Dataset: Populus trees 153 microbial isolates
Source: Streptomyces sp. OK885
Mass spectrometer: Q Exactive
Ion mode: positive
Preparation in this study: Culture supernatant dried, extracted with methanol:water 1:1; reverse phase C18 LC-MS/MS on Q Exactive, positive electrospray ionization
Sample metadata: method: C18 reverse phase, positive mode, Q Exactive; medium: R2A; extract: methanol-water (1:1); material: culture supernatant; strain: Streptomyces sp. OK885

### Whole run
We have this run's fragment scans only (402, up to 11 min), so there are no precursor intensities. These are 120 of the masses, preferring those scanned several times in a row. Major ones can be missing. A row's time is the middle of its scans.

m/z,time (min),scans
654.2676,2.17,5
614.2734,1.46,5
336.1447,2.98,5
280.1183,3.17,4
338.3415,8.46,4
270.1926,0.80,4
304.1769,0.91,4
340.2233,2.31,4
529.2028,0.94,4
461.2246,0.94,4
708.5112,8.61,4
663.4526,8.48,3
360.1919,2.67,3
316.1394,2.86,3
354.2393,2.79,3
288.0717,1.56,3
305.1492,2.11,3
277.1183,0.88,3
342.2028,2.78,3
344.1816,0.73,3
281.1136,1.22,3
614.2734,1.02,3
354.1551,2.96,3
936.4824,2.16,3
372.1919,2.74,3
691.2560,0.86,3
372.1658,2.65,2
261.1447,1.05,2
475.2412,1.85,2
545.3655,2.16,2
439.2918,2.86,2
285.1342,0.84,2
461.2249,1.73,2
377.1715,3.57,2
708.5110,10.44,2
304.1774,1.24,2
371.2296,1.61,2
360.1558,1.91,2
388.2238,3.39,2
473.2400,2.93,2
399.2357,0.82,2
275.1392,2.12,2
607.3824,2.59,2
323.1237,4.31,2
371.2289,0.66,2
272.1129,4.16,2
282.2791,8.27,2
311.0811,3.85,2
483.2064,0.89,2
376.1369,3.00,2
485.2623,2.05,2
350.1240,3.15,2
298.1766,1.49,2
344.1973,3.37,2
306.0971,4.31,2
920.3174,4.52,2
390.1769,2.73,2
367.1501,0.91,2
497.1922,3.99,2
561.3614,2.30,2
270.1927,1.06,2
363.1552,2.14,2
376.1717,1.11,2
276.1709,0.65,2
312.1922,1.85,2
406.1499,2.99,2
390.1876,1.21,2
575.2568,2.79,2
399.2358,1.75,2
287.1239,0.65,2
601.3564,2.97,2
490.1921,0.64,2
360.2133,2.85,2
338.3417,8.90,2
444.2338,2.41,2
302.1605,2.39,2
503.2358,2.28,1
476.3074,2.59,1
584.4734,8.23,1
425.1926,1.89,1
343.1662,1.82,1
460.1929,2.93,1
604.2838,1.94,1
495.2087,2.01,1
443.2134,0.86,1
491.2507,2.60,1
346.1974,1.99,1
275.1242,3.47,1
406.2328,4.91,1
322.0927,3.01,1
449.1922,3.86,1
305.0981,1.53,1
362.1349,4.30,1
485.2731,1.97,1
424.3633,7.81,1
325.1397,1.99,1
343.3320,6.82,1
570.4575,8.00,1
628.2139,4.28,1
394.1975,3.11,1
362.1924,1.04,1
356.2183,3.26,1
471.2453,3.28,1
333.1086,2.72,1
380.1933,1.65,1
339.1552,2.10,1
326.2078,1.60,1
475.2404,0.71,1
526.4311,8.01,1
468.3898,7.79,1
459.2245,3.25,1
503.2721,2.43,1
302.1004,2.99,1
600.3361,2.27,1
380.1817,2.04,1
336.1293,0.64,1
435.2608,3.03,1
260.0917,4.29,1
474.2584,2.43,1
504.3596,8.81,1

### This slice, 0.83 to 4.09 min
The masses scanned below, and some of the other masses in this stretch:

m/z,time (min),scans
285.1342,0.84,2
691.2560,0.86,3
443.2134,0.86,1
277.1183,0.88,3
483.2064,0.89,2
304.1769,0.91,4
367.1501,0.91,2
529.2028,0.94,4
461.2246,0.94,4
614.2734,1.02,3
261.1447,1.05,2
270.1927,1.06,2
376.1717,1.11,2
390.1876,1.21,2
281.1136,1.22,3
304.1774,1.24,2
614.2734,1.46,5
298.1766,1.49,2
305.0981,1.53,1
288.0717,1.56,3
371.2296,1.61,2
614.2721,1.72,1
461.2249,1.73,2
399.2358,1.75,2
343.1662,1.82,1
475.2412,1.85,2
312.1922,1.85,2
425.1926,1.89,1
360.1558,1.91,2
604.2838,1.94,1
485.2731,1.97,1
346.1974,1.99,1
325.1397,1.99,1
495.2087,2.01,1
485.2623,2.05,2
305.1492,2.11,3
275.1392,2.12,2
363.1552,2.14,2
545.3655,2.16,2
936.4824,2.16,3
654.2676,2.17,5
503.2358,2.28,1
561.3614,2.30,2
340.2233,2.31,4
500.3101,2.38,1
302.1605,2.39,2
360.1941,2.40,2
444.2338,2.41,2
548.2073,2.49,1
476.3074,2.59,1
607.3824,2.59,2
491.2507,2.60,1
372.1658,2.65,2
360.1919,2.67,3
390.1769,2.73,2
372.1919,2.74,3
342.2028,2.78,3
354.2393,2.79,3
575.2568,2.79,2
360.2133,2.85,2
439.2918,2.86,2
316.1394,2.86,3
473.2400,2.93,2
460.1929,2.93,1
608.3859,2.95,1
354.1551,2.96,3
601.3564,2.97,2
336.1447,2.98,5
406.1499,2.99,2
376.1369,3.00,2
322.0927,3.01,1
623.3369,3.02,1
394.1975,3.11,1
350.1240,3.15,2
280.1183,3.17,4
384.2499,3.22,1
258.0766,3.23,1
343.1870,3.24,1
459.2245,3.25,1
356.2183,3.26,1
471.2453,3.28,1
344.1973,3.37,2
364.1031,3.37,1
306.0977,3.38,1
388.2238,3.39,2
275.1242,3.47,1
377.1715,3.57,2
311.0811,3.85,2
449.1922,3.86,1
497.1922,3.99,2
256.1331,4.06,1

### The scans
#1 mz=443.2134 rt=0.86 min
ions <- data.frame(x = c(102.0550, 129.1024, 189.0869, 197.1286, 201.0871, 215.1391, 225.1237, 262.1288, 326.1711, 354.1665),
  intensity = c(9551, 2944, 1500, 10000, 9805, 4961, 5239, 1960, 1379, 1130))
Tentative composition C19H31N4O8+.
Possible structures for C19H30N4O8 [M+H]+ (probability):
  CCC(C)C(NC(=O)C1CCC(=O)N1)C(=O)NC(CCC(=O)O)C(=O)NC(C)C(=O)O (in silico), p=8%
  CC(C)CC(NC(=O)C1CCC(=O)N1)C(=O)NC(CCC(=O)O)C(=O)NC(C)C(=O)O (in silico), p=4%
  other, p=88%
Peaks:
  102.0550 = C4H8NO2+
  129.1024 = C6H13N2O+
  189.0869 = C7H13N2O4+
  197.1286 = C10H17N2O2+
  201.0871 = C8H13N2O4+
  215.1391 = C10H19N2O3+
  225.1237 = C11H17N2O3+
  262.1288 = C11H20NO6+
  326.1711 = C15H24N3O5+
  354.1665 = C16H24N3O6+ (loss of C3H7NO2)

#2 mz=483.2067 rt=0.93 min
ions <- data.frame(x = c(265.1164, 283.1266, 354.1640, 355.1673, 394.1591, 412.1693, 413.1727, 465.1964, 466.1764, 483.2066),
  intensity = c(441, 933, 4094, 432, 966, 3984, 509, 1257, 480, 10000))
Likely formula C19H32N4O9 ([M+Na]+, ion C19H32N4NaO9+).
Peaks:
  265.1164 = C11H18N2NaO4+
  283.1266 = C11H20N2NaO5+
  354.1640 = C14H25N3NaO6+
  394.1591 = C16H25N3NaO7+ (loss of C3H7NO2)
  412.1693 = C16H27N3NaO8+ (loss of C3H5NO)
  465.1964 = C19H30N4NaO8+ (loss of H2O)
  483.2066 = C19H32N4NaO9+ precursor

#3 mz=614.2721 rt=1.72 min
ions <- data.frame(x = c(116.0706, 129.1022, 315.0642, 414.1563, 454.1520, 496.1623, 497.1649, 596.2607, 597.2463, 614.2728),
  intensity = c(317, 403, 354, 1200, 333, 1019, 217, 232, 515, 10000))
Precursor loses NH3 to 597.2463, H2O to 596.2607. Low-mass fragments fit 129.1022 C6H13N2O+, 116.0706 C5H10NO2+.

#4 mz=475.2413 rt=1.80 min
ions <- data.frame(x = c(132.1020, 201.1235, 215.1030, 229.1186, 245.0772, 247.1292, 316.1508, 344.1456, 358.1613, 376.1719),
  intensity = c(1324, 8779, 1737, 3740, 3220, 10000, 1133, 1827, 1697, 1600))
Tentative composition C20H35N4O9+. This scan alone may not settle the call.
Peaks:
  132.1020 = C6H14NO2+
  201.1235 = C9H17N2O3+
  215.1030 = C9H15N2O4+
  229.1186 = C10H17N2O4+
  245.0772 = C9H13N2O6+
  247.1292 = C10H19N2O5+
  316.1508 = C13H22N3O6+
  344.1456 = C14H22N3O7+
  358.1613 = C15H24N3O7+
  376.1719 = C15H26N3O8+ (loss of C5H9NO)

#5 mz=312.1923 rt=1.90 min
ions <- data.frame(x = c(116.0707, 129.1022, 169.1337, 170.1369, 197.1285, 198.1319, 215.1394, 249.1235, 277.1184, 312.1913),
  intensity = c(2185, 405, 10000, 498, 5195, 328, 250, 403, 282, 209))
Tentatively Pro-Val-Pro, CC(C)C(NC(=O)C1CCCN1)C(=O)N1CCCC1C(=O)O or a related isomer (C15H25N3O4, [M+H]+). Class: Carboxylic acids and derivatives.
Possible structures for C15H25N3O4 [M+H]+ (probability):
  Pro-Val-Pro, CC(C)C(NC(=O)C1CCCN1)C(=O)N1CCCC1C(=O)O, p=30%
  Val-pro-pro, CC(C)C(N)C(=O)N1CCCC1C(=O)N1CCCC1C(=O)O, p=11%
  other, p=59%
Peaks:
  116.0707 = C5H10NO2+
  129.1022 = C6H13N2O+
  169.1337 = C9H17N2O+
  197.1285 = C10H17N2O2+
  249.1235 = C13H17N2O3+
  312.1913 = C15H26N3O4+ precursor

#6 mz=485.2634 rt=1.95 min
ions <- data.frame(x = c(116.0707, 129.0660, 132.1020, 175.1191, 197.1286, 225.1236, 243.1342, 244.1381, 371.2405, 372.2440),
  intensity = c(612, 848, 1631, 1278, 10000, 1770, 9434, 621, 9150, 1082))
Possibly a dimer of the ion at 243.1342. Low-mass fragments fit 132.1020 C6H14NO2+, 129.0660 C5H9N2O2+, 116.0707 C5H10NO2+.

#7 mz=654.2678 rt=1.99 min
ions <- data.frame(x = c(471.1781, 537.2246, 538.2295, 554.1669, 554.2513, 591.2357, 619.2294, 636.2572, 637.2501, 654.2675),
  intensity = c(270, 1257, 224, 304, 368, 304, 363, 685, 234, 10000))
Precursor loses H2O to 636.2572, H2O + NH3 to 619.2294.

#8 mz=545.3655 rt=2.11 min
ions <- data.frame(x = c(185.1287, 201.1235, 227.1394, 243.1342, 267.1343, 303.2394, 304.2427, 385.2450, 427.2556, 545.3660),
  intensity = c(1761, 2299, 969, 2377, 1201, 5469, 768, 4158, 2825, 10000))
Likely formula C25H48N6O7 ([M+H]+, ion C25H49N6O7+). Class: Fatty Acyls.
Possible structures for C25H48N6O7 [M+H]+ (probability):
  CC(=O)N(O)CCCCCNC(=O)CCC(=O)N(O)CCCCCNC(=O)CCC(=O)NCCCCCN, p=15%
  CC(=O)NCCCCCNC(=O)CCC(=O)N(O)CCCCCNC(=O)CCC(=O)N(O)CCCCCN, p=8%
  CC(=O)N(O)CCCCCNC(=O)CCC(=O)NCCCCCNC(=O)CCC(=O)N(O)CCCCCN, p=5%
  other, p=72%
Peaks:
  185.1287 = C9H17N2O2+
  201.1235 = C9H17N2O3+
  227.1394 = C11H19N2O3+
  243.1342 = C11H19N2O4+
  267.1343 = C13H19N2O4+
  303.2394 = C14H31N4O3+
  385.2450 = C18H33N4O5+
  427.2556 = C20H35N4O6+
  545.3660 = C25H49N6O7+ precursor

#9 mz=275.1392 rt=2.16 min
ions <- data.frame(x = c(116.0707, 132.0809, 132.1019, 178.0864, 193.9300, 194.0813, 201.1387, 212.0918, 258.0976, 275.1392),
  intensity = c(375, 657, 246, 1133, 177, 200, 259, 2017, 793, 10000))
Tentative composition C15H19N2O3+. This scan alone may not settle the call.

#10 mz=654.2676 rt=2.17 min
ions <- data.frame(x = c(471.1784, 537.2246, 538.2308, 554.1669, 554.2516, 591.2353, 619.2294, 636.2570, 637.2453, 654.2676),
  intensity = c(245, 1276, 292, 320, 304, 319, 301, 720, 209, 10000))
Precursor loses H2O to 636.2570, H2O + NH3 to 619.2294.

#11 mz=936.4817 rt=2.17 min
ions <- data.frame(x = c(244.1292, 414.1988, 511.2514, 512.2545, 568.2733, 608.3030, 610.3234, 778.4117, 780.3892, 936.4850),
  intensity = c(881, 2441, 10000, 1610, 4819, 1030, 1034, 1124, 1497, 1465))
No annotation.

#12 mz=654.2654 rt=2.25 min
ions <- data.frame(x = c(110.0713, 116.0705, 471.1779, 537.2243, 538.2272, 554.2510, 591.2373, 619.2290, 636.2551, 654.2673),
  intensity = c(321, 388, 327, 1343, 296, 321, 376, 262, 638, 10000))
Precursor loses H2O to 636.2551, H2O + NH3 to 619.2290. Tentative formulas, best first: C33H40N3O11+, score 0.51. Top candidate: [M+H]+ of C33H39N3O11. If C33H40N3O11+: peaks explained: 636.2551 C33H38N3O10+, 619.2290 C33H35N2O10+, 554.2510 C29H36N3O8+, 537.2243 C29H33N2O8+, 471.1779 C24H27N2O8+, 116.0705 C5H10NO2+, 110.0713 C5H8N3+.

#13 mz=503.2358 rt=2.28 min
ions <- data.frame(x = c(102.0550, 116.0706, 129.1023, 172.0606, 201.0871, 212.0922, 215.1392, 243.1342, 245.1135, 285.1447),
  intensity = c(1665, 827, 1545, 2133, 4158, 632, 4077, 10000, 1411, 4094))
Tentative composition C21H35N4O10+.
Possible structures for C21H34N4O10 [M+H]+ (probability):
  CCC(C)C(NC(C)=O)C(=O)NC(CCC(=O)O)C(=O)NC(C(=O)NC(C=O)CC(=O)O)C(C)O, p=38%
  other, p=62%
Peaks:
  102.0550 = C4H8NO2+
  116.0706 = C5H10NO2+
  129.1023 = C6H13N2O+
  172.0606 = C7H10NO4+
  201.0871 = C8H13N2O4+
  212.0922 = C10H14NO4+
  215.1392 = C10H19N2O3+
  243.1342 = C11H19N2O4+
  245.1135 = C10H17N2O5+
  285.1447 = C13H21N2O5+

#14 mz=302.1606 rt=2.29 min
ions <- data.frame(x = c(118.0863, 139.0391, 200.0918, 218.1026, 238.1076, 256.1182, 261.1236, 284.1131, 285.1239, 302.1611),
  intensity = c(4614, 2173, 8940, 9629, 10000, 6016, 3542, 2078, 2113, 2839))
Tentative composition C14H24NO6+. Another ion of the same compound would help confirm this.
Peaks:
  118.0863 = C5H12NO2+
  139.0391 = C7H7O3+
  200.0918 = C9H14NO4+
  218.1026 = C9H16NO5+ (loss of C5H8O)
  238.1076 = C12H16NO4+
  256.1182 = C12H18NO5+ (loss of C2H6O)
  302.1611 = C14H24NO6+ precursor

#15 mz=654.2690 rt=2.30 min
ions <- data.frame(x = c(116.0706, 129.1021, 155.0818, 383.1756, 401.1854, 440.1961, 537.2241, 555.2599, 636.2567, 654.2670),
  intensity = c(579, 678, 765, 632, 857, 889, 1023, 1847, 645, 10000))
Low-mass fragments fit 155.0818 C7H11N2O2+, 129.1021 C6H13N2O+, 116.0706 C5H10NO2+.

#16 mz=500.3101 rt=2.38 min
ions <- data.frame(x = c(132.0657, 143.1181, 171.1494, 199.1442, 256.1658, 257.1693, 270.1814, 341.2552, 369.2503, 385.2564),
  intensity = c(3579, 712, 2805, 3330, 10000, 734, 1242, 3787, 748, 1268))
Likely formula C23H41N5O7 ([M+H]+, ion C23H42N5O7+).
Peaks:
  132.0657 = C5H10NO3+
  143.1181 = C7H15N2O+
  171.1494 = C9H19N2O+
  199.1442 = C10H19N2O2+
  256.1658 = C12H22N3O3+
  270.1814 = C13H24N3O3+
  341.2552 = C17H33N4O3+
  369.2503 = C18H33N4O4+
  385.2564 = C19H35N3O5+•

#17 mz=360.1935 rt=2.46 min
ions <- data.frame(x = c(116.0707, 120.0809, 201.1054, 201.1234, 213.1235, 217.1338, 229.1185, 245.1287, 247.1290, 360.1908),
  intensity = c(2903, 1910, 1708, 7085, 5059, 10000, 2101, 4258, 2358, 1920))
Likely calcium adduct ion: CaC15H32N2O5+.

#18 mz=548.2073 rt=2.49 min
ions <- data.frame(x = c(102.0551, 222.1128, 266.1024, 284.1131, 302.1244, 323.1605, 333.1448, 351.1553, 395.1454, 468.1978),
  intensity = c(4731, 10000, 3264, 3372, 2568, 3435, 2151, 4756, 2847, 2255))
Low-mass fragments fit 102.0551 C4H8NO2+. Tentative formulas, best first: C22H34N3O13+, score 0.26.

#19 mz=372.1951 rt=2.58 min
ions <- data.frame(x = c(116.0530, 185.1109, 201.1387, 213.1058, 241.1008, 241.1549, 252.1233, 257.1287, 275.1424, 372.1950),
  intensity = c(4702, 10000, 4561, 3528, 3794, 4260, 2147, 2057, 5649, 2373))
Likely formula C17H29N3O4S ([M+H]+, ion C17H30N3O4S+). This scan alone may not settle the call.
Peaks:
  116.0530 = C5H10NS+
  185.1109 = C9H17N2S+
  201.1387 = C13H17N2+
  213.1058 = C10H17N2OS+
  241.1008 = C11H17N2O2S+
  241.1549 = C12H21N2O3+
  252.1233 = C13H18NO4+
  257.1287 = C15H17N2O2+
  275.1424 = C12H23N2O3S+ (loss of C5H7NO)
  372.1950 = C17H30N3O4S+ precursor

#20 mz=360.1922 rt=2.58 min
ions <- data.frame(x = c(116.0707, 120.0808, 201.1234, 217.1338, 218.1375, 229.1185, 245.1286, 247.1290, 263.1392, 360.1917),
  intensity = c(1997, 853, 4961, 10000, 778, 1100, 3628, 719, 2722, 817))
Tentatively Pro-Pro-Phe, O=C(O)C(Cc1ccccc1)NC(=O)C1CCCN1C(=O)C1CCCN1 or a related isomer (C19H25N3O4, [M+H]+). Class: Polypeptides.
Peaks:
  116.0707 = C5H10NO2+
  120.0808 = C8H10N+
  201.1234 = C9H17N2O3+
  217.1338 = C13H17N2O+
  229.1185 = C10H17N2O4+
  245.1286 = C14H17N2O2+
  263.1392 = C14H19N2O3+ (loss of C5H7NO)
  360.1917 = C19H26N3O4+ precursor

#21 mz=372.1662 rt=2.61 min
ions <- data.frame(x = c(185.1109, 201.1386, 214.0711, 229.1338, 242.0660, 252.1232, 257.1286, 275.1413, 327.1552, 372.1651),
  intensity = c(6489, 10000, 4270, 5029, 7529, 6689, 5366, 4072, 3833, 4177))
Ion formula C17H26NO8+; adduct and structure open. This scan alone may not settle the call. Some main peaks are unassigned, so the spectrum may be mixed.

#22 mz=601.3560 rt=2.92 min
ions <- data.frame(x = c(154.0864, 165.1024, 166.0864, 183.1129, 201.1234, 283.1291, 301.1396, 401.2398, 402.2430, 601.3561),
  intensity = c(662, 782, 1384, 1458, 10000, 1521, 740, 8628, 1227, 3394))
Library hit: deferrioxamine E; C27H48N6O9; [M+H]+; N1CCCCCN(O)C(=O)CCC(=O)NCCCCCN(O)C(=O)CCC(=O)NCCCCCN(O)C(=O)CCC1=O. No standard was run, so an isomer is possible.
Peaks:
  154.0864 = C8H12NO2+
  165.1024 = C9H13N2O+
  166.0864 = C9H12NO2+
  183.1129 = C9H15N2O2+
  201.1234 = C9H17N2O3+
  283.1291 = C13H19N2O5+
  301.1396 = C13H21N2O6+
  401.2398 = C18H33N4O6+
  601.3561 = C27H49N6O9+ precursor

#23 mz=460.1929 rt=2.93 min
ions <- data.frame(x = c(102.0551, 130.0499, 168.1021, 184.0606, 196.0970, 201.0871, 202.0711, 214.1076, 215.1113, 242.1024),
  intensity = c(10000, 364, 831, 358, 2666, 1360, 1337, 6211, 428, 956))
Tentative formulas, best first: C19H30N3O10+, score 0.74. Top candidate: [M+H]+ of C19H29N3O10. If C19H30N3O10+: peaks explained: 242.1024 C11H16NO5+, 214.1076 C10H16NO4+, 202.0711 C8H12NO5+, 201.0871 C8H13N2O4+, 196.0970 C10H14NO3+, 168.1021 C9H14NO2+, 102.0551 C4H8NO2+.

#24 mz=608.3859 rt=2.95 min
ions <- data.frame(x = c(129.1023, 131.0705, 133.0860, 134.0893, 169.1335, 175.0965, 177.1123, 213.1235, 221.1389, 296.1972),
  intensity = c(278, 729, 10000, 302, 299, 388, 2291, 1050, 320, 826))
Best structure, with high confidence: HO-PEG13-OH, OCCOCCOCCOCCOCCOCCOCCOCCOCCOCCOCCOCCOCCO (C26H54O14, [M+NH4]+). Class: Organooxygen compounds.
Possible structures for C26H54O14 [M+NH4]+ (probability):
  HO-PEG13-OH, OCCOCCOCCOCCOCCOCCOCCOCCOCCOCCOCCOCCOCCO, p=90%
  other, p=10%
Peaks:
  131.0705 = C6H11O3+
  133.0860 = C6H13O3+ (piece *CCOCCOCCO)
  177.1123 = C8H17O4+ (piece *CCOCCOCCOCCO)

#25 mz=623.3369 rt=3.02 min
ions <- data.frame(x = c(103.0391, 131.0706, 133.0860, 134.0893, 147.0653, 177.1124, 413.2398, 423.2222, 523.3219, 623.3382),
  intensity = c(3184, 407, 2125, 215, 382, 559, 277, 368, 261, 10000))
Elutes with scan 22, and the two masses fit one molecule, C27H48N6O9, as [M+H]+ there and [M+Na]+ here. That would make the ion C27H48N6NaO9+.
Possible structures for C27H48N6O9 [M+Na]+ (probability):
  deferrioxamine E, O=C1CCC(O)=NCCCCCN(O)C(=O)CCC(O)=NCCCCCN(O)C(=O)CCC(O)=NCCCCCN1O, p=24%
  other, p=76%
Peaks:
  103.0391 = C4H7O3+
  131.0706 = C6H11O3+
  133.0860 = C6H13O3+
  147.0653 = C6H11O4+
  177.1124 = C8H17O4+
  423.2222 = C18H32N4NaO6+
  523.3219 = C23H44N6NaO6+
  623.3382 = C27H48N6NaO9+ precursor

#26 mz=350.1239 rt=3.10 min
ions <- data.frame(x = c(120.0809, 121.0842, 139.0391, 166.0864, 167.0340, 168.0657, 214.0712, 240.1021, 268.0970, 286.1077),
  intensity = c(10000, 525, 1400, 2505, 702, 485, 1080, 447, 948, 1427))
Ion formula C17H20NO7+; adduct and structure open. Class: Carboxylic acids and derivatives.
Peaks:
  120.0809 = C8H10N+
  139.0391 = C7H7O3+
  166.0864 = C9H12NO2+
  167.0340 = C8H7O4+
  168.0657 = C8H10NO3+
  214.0712 = C9H12NO5+
  240.1021 = C15H14NO2+
  268.0970 = C16H14NO3+
  286.1077 = C16H16NO4+ (loss of CH2O2 + H2O)

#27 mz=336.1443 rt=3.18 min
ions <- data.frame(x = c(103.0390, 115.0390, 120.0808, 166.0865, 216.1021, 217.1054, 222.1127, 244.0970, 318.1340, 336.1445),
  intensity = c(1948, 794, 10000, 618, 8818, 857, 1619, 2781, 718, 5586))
Ion formula C17H22NO6+; adduct and structure open.
Peaks:
  103.0390 = C4H7O3+
  115.0390 = C5H7O3+
  120.0808 = C8H10N+
  166.0865 = C9H12NO2+
  216.1021 = C13H14NO2+
  222.1127 = C12H16NO3+
  244.0970 = C14H14NO3+ (loss of C3H8O3)
  318.1340 = C17H20NO5+ (loss of H2O)
  336.1445 = C17H22NO6+ precursor

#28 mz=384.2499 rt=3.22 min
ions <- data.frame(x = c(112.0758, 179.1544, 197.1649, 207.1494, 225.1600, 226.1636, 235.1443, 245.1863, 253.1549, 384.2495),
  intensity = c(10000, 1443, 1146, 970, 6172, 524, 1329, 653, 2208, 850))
Likely formula C19H33N3O5 ([M+H]+, ion C19H34N3O5+). Class: Carboxylic acids and derivatives.
Peaks:
  112.0758 = C6H10NO+
  179.1544 = C11H19N2+
  197.1649 = C11H21N2O+
  207.1494 = C12H19N2O+
  225.1600 = C12H21N2O2+
  235.1443 = C13H19N2O2+
  245.1863 = C12H25N2O3+
  253.1549 = C13H21N2O3+
  384.2495 = C19H34N3O5+ precursor

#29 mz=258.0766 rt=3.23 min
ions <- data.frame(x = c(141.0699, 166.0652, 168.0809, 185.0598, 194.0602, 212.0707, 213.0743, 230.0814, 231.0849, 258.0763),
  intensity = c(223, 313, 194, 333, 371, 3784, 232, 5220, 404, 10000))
Likely formula C14H11NO4 ([M+H]+, ion C14H12NO4+).
Peaks:
  141.0699 = C11H9+
  166.0652 = C12H8N+ (loss of C2H4O4)
  185.0598 = C12H9O2+ (loss of C2H3NO2)
  194.0602 = C13H8NO+ (loss of CH2O2 + H2O)
  212.0707 = C13H10NO2+ (loss of CH2O2)
  230.0814 = C13H12NO3+ (loss of CO)
  258.0763 = C14H12NO4+ precursor

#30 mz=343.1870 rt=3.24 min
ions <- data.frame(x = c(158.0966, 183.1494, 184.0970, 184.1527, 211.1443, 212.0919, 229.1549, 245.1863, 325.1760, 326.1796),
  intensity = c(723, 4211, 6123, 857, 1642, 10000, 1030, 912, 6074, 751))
Likely formula C16H26N2O6 ([M+H]+, ion C16H27N2O6+).
Possible structures for C16H26N2O6 [M+H]+ (probability):
  CCC(C)C(NC(=O)C1CCCN1C(=O)CCCC(=O)O)C(=O)O (in silico), p=7%
  CC(C)CC(NC(=O)C1CCCN1C(=O)CCCC(=O)O)C(=O)O (in silico), p=5%
  other, p=88%
Peaks:
  158.0966 = C11H12N+
  183.1494 = C10H19N2O+
  184.0970 = C9H14NO3+
  211.1443 = C11H19N2O2+
  212.0919 = C10H14NO4+
  229.1549 = C11H21N2O3+
  245.1863 = C12H25N2O3+ (loss of C4H2O3)
  325.1760 = C16H25N2O5+ (loss of H2O)

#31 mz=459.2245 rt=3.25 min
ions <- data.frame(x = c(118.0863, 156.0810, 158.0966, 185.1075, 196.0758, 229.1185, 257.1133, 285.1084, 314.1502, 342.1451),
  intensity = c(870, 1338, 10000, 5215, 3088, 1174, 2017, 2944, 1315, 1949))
Likely formula C23H30N4O6 ([M+H]+, ion C23H31N4O6+). Class: Carboxylic acids and derivatives.
Peaks:
  118.0863 = C5H12NO2+
  156.0810 = C11H10N+
  158.0966 = C11H12N+
  185.1075 = C12H13N2+
  196.0758 = C13H10NO+
  229.1185 = C10H17N2O4+
  257.1133 = C11H17N2O5+
  285.1084 = C12H17N2O6+
  314.1502 = C17H20N3O3+
  342.1451 = C18H20N3O4+

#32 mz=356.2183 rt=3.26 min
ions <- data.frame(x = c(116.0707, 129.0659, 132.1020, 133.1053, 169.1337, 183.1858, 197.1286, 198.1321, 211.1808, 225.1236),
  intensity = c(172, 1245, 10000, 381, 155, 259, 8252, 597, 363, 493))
Likely formula C17H29N3O5 ([M+H]+, ion C17H30N3O5+).
Peaks:
  129.0659 = C5H9N2O2+
  132.1020 = C6H14NO2+
  197.1286 = C10H17N2O2+
  225.1236 = C11H17N2O3+

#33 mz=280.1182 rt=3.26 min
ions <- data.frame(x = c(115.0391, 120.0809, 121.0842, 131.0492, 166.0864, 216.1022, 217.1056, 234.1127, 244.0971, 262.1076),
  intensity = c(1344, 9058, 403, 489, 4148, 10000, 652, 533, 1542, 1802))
Likely formula C14H17NO5 ([M+H]+, ion C14H18NO5+). Class: Carboxylic acids and derivatives.
Possible structures for C14H17NO5 [M+H]+ (probability):
  5-[[(1S)-1-carboxy-2-phenylethyl]amino]-5-oxopentanoic acid, O=C(O)CCCC(=O)NC(Cc1ccccc1)C(=O)O, p=14%
  CC(CC(=O)NC(Cc1ccccc1)C(=O)O)C(=O)O (in silico), p=4%
  CC(CC(=O)O)C(=O)NC(Cc1ccccc1)C(=O)O (in silico), p=4%
  other, p=78%
Peaks:
  115.0391 = C5H7O3+
  120.0809 = C8H10N+
  131.0492 = C9H7O+
  166.0864 = C9H12NO2+
  216.1022 = C13H14NO2+ (loss of CH2O2 + H2O)
  234.1127 = C13H16NO3+ (loss of CH2O2)
  244.0971 = C14H14NO3+ (loss of 2 H2O)
  262.1076 = C14H16NO4+ (loss of H2O)

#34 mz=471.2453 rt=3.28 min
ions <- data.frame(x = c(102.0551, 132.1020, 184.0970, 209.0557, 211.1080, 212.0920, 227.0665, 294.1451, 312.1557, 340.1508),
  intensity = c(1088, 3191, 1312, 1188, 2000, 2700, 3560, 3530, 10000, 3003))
Tentative composition C21H35N4O8+.
Peaks:
  102.0551 = C4H8NO2+
  132.1020 = C6H14NO2+
  184.0970 = C9H14NO3+
  209.0557 = C9H9N2O4+
  211.1080 = C10H15N2O3+
  212.0920 = C10H14NO4+
  227.0665 = C9H11N2O5+
  294.1451 = C14H20N3O4+
  312.1557 = C14H22N3O5+
  340.1508 = C15H22N3O6+

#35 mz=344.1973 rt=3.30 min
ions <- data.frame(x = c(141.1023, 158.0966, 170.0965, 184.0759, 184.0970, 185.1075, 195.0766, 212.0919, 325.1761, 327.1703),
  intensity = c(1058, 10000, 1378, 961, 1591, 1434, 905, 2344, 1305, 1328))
Likely formula C19H25N3O3 ([M+H]+, ion C19H26N3O3+). Class: Carboxylic acids and derivatives.
Possible structures for C19H25N3O3 [M+H]+ (probability):
  CCC(C)C(NC(=O)C1Cc2c([nH]c3ccccc23)C(C)N1)C(=O)O (in silico), p=11%
  CC(C)CC(NC(=O)C1Cc2c([nH]c3ccccc23)C(C)N1)C(=O)O (in silico), p=3%
  other, p=86%
Peaks:
  141.1023 = C7H13N2O+
  158.0966 = C11H12N+
  170.0965 = C12H12N+
  184.0759 = C12H10NO+
  184.0970 = C9H14NO3+
  185.1075 = C12H13N2+
  195.0766 = C9H11N2O3+
  327.1703 = C19H23N2O3+ (loss of NH3)

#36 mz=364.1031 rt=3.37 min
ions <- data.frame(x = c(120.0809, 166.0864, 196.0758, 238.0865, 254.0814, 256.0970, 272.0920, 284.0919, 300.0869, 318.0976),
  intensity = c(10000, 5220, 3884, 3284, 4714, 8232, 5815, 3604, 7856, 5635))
Likely formula C17H17NO8 ([M+H]+, ion C17H18NO8+).
Peaks:
  120.0809 = C8H10N+
  166.0864 = C9H12NO2+
  196.0758 = C13H10NO+
  238.0865 = C15H12NO2+
  254.0814 = C15H12NO3+
  256.0970 = C15H14NO3+
  272.0920 = C15H14NO4+ (loss of C2H4O4)
  284.0919 = C16H14NO4+ (loss of CH4O4)
  300.0869 = C16H14NO5+ (loss of CH2O2 + H2O)
  318.0976 = C16H16NO6+ (loss of CH2O2)

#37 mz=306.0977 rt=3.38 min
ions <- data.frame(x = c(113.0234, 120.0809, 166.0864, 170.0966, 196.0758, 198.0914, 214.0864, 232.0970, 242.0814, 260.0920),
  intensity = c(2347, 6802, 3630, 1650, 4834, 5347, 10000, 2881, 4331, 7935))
Likely formula C15H15NO6 ([M+H]+, ion C15H16NO6+). Class: Carboxylic acids and derivatives.
Peaks:
  113.0234 = C5H5O3+
  120.0809 = C8H10N+
  166.0864 = C9H12NO2+
  170.0966 = C12H12N+
  196.0758 = C13H10NO+
  198.0914 = C13H12NO+
  214.0864 = C13H12NO2+ (loss of C2H4O4)
  232.0970 = C13H14NO3+ (loss of C2H2O3)
  242.0814 = C14H12NO3+ (loss of CH2O2 + H2O)
  260.0920 = C14H14NO4+ (loss of CH2O2)

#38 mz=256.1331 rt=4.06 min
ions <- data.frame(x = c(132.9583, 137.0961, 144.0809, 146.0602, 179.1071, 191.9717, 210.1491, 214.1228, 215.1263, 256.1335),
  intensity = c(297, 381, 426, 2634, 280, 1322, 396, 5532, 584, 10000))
Ion formula C16H18NO2+; adduct and structure open.
Peaks:
  137.0961 = C9H13O+
  144.0809 = C10H10N+
  146.0602 = C9H8NO+
  179.1071 = C11H15O2+ (loss of C5H3N)
  214.1228 = C14H16NO+ (loss of C2H2O)
  256.1335 = C16H18NO2+ precursor

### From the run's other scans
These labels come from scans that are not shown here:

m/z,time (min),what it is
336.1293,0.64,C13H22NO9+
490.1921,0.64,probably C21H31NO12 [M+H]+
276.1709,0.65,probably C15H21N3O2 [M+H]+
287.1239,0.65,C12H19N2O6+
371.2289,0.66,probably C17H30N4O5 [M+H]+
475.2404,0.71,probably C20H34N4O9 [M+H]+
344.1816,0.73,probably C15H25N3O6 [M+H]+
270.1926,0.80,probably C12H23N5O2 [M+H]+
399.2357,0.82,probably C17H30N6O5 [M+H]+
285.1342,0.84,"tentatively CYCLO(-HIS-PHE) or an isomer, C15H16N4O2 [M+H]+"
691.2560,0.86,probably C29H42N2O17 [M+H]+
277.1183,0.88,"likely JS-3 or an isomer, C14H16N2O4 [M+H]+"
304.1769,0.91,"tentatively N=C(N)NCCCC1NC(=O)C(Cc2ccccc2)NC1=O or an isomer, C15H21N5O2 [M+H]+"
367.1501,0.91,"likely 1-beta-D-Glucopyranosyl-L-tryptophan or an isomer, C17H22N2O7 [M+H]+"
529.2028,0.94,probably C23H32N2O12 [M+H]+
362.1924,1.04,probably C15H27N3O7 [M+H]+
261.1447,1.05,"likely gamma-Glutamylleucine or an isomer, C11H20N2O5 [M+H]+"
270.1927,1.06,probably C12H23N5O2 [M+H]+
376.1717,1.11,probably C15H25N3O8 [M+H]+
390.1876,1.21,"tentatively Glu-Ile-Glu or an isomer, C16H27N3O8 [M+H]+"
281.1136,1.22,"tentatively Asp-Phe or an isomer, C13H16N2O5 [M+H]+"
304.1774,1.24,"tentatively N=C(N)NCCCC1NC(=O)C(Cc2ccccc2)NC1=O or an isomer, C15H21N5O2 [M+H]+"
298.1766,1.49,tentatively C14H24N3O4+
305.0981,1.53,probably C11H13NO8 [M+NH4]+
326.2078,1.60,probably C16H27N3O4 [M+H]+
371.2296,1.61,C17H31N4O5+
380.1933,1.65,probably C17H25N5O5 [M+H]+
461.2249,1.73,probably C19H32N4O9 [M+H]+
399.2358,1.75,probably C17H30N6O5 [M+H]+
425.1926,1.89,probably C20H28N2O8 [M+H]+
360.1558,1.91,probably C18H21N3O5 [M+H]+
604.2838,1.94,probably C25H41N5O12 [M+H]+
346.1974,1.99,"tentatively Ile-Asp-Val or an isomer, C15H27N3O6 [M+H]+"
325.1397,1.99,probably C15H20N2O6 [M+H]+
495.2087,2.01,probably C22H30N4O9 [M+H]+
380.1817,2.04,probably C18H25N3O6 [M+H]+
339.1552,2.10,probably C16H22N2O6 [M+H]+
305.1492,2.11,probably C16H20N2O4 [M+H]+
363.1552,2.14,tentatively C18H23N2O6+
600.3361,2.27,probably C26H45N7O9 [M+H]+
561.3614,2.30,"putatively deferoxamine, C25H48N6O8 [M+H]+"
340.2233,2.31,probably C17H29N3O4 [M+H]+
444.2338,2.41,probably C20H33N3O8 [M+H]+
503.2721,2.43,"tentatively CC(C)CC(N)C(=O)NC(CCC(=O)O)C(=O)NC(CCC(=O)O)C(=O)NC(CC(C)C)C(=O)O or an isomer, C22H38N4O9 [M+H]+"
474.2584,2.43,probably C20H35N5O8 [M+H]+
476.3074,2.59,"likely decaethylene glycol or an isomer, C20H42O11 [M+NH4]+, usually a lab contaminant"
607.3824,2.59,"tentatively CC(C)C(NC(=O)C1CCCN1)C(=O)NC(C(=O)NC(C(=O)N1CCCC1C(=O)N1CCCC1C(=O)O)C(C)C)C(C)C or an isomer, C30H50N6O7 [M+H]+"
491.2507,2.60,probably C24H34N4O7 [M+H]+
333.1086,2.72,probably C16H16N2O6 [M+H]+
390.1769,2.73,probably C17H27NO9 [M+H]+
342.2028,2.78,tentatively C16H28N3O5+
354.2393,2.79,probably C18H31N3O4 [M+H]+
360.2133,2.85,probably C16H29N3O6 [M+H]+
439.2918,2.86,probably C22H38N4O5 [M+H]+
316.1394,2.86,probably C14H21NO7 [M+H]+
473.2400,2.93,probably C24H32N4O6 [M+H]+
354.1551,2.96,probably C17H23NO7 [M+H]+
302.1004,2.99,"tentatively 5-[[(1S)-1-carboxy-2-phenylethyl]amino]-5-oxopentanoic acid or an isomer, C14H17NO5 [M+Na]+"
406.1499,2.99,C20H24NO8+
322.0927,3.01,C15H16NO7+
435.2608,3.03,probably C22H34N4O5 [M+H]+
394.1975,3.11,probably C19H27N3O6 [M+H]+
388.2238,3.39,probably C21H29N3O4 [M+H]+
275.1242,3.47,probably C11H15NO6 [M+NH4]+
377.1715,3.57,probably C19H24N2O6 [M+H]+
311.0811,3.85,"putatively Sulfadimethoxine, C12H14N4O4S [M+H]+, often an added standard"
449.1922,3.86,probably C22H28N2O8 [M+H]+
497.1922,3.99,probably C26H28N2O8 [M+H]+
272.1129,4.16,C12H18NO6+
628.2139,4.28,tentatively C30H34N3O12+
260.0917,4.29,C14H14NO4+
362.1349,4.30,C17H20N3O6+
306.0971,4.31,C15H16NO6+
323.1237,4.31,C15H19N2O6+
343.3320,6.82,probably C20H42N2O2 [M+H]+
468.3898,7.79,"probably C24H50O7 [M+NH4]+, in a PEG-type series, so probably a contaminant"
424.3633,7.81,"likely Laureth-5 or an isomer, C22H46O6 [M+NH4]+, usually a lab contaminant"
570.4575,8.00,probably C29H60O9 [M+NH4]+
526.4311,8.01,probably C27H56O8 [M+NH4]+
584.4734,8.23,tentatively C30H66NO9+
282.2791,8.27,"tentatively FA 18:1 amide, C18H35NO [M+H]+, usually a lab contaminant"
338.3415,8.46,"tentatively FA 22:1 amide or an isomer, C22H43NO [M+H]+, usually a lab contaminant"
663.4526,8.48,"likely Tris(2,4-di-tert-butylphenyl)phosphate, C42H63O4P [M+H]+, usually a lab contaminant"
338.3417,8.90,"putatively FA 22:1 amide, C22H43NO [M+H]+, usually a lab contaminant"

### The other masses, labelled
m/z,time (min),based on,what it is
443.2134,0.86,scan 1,tentatively C19H31N4O8+
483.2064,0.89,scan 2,probably C19H32N4O9 [M+Na]+
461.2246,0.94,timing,probably [M+H]+ of the molecule that gives 483.2064 (C19H32N4O9)
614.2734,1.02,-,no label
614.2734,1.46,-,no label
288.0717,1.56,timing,probably [M+H]+ of the molecule that gives 305.0981 (C11H13NO8)
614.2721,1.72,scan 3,no label
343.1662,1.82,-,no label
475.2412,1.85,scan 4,tentatively C20H35N4O9+
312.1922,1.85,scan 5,"tentatively Pro-Val-Pro or an isomer, C15H25N3O4 [M+H]+"
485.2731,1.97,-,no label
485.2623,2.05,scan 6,no label
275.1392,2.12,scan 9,tentatively C15H19N2O3+
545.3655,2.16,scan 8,probably C25H48N6O7 [M+H]+
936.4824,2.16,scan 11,no label
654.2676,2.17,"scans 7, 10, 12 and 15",no label
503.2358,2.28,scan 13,tentatively C21H35N4O10+
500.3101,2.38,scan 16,probably C23H41N5O7 [M+H]+
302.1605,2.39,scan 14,tentatively C14H24NO6+
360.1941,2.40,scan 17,probably a calcium adduct ion
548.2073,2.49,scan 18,no label
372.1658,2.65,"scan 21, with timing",probably [M+H-H2O]+ of the molecule that gives 390.1769 (C17H27NO9)
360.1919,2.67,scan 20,"tentatively Pro-Pro-Phe or an isomer, C19H25N3O4 [M+H]+"
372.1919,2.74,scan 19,probably C17H29N3O4S [M+H]+
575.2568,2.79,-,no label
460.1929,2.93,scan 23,no label
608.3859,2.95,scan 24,"HO-PEG13-OH, C26H54O14 [M+NH4]+, usually a lab contaminant"
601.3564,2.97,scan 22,"putatively deferrioxamine E, C27H48N6O9 [M+H]+"
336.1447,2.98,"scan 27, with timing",probably [M+H-H2O]+ of the molecule that gives 354.1551 (C17H23NO7)
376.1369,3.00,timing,probably [M+Na]+ of the molecule that gives 354.1551 (C17H23NO7)
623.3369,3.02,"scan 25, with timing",probably [M+Na]+ of the molecule that gives 601.3564 (putatively deferrioxamine E)
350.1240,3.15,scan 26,C17H20NO7+
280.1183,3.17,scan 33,probably C14H17NO5 [M+H]+
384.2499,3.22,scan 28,probably C19H33N3O5 [M+H]+
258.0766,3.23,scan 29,probably C14H11NO4 [M+H]+
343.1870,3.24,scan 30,probably C16H26N2O6 [M+H]+
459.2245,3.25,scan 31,probably C23H30N4O6 [M+H]+
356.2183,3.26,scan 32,probably C17H29N3O5 [M+H]+
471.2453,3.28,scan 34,tentatively C21H35N4O8+
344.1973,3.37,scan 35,probably C19H25N3O3 [M+H]+
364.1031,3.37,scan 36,probably C17H17NO8 [M+H]+
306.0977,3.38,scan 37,probably C15H15NO6 [M+H]+
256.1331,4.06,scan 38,C16H18NO2+
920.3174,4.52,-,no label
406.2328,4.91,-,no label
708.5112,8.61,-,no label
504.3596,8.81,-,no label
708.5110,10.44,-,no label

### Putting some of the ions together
- At 0.89 min, 2 masses probably come from one molecule, C19H32N4O9: 483.2064 [M+Na]+ and 461.2246 [M+H]+.
- At 1.53 min, 2 masses probably come from one molecule, C11H13NO8: 305.0981 [M+NH4]+ and 288.0717 [M+H]+.
- At 2.73 min, 2 masses probably come from one molecule, C17H27NO9: 390.1769 [M+H]+ and 372.1658 [M+H-H2O]+.
- At 2.96 min, 3 masses probably come from one molecule, C17H23NO7: 354.1551 [M+H]+, 376.1369 [M+Na]+ and 336.1447 [M+H-H2O]+.
- At 2.97 min, 2 masses probably come from one molecule, putatively deferrioxamine E (C27H48N6O9): 601.3564 [M+H]+ and 623.3369 [M+Na]+.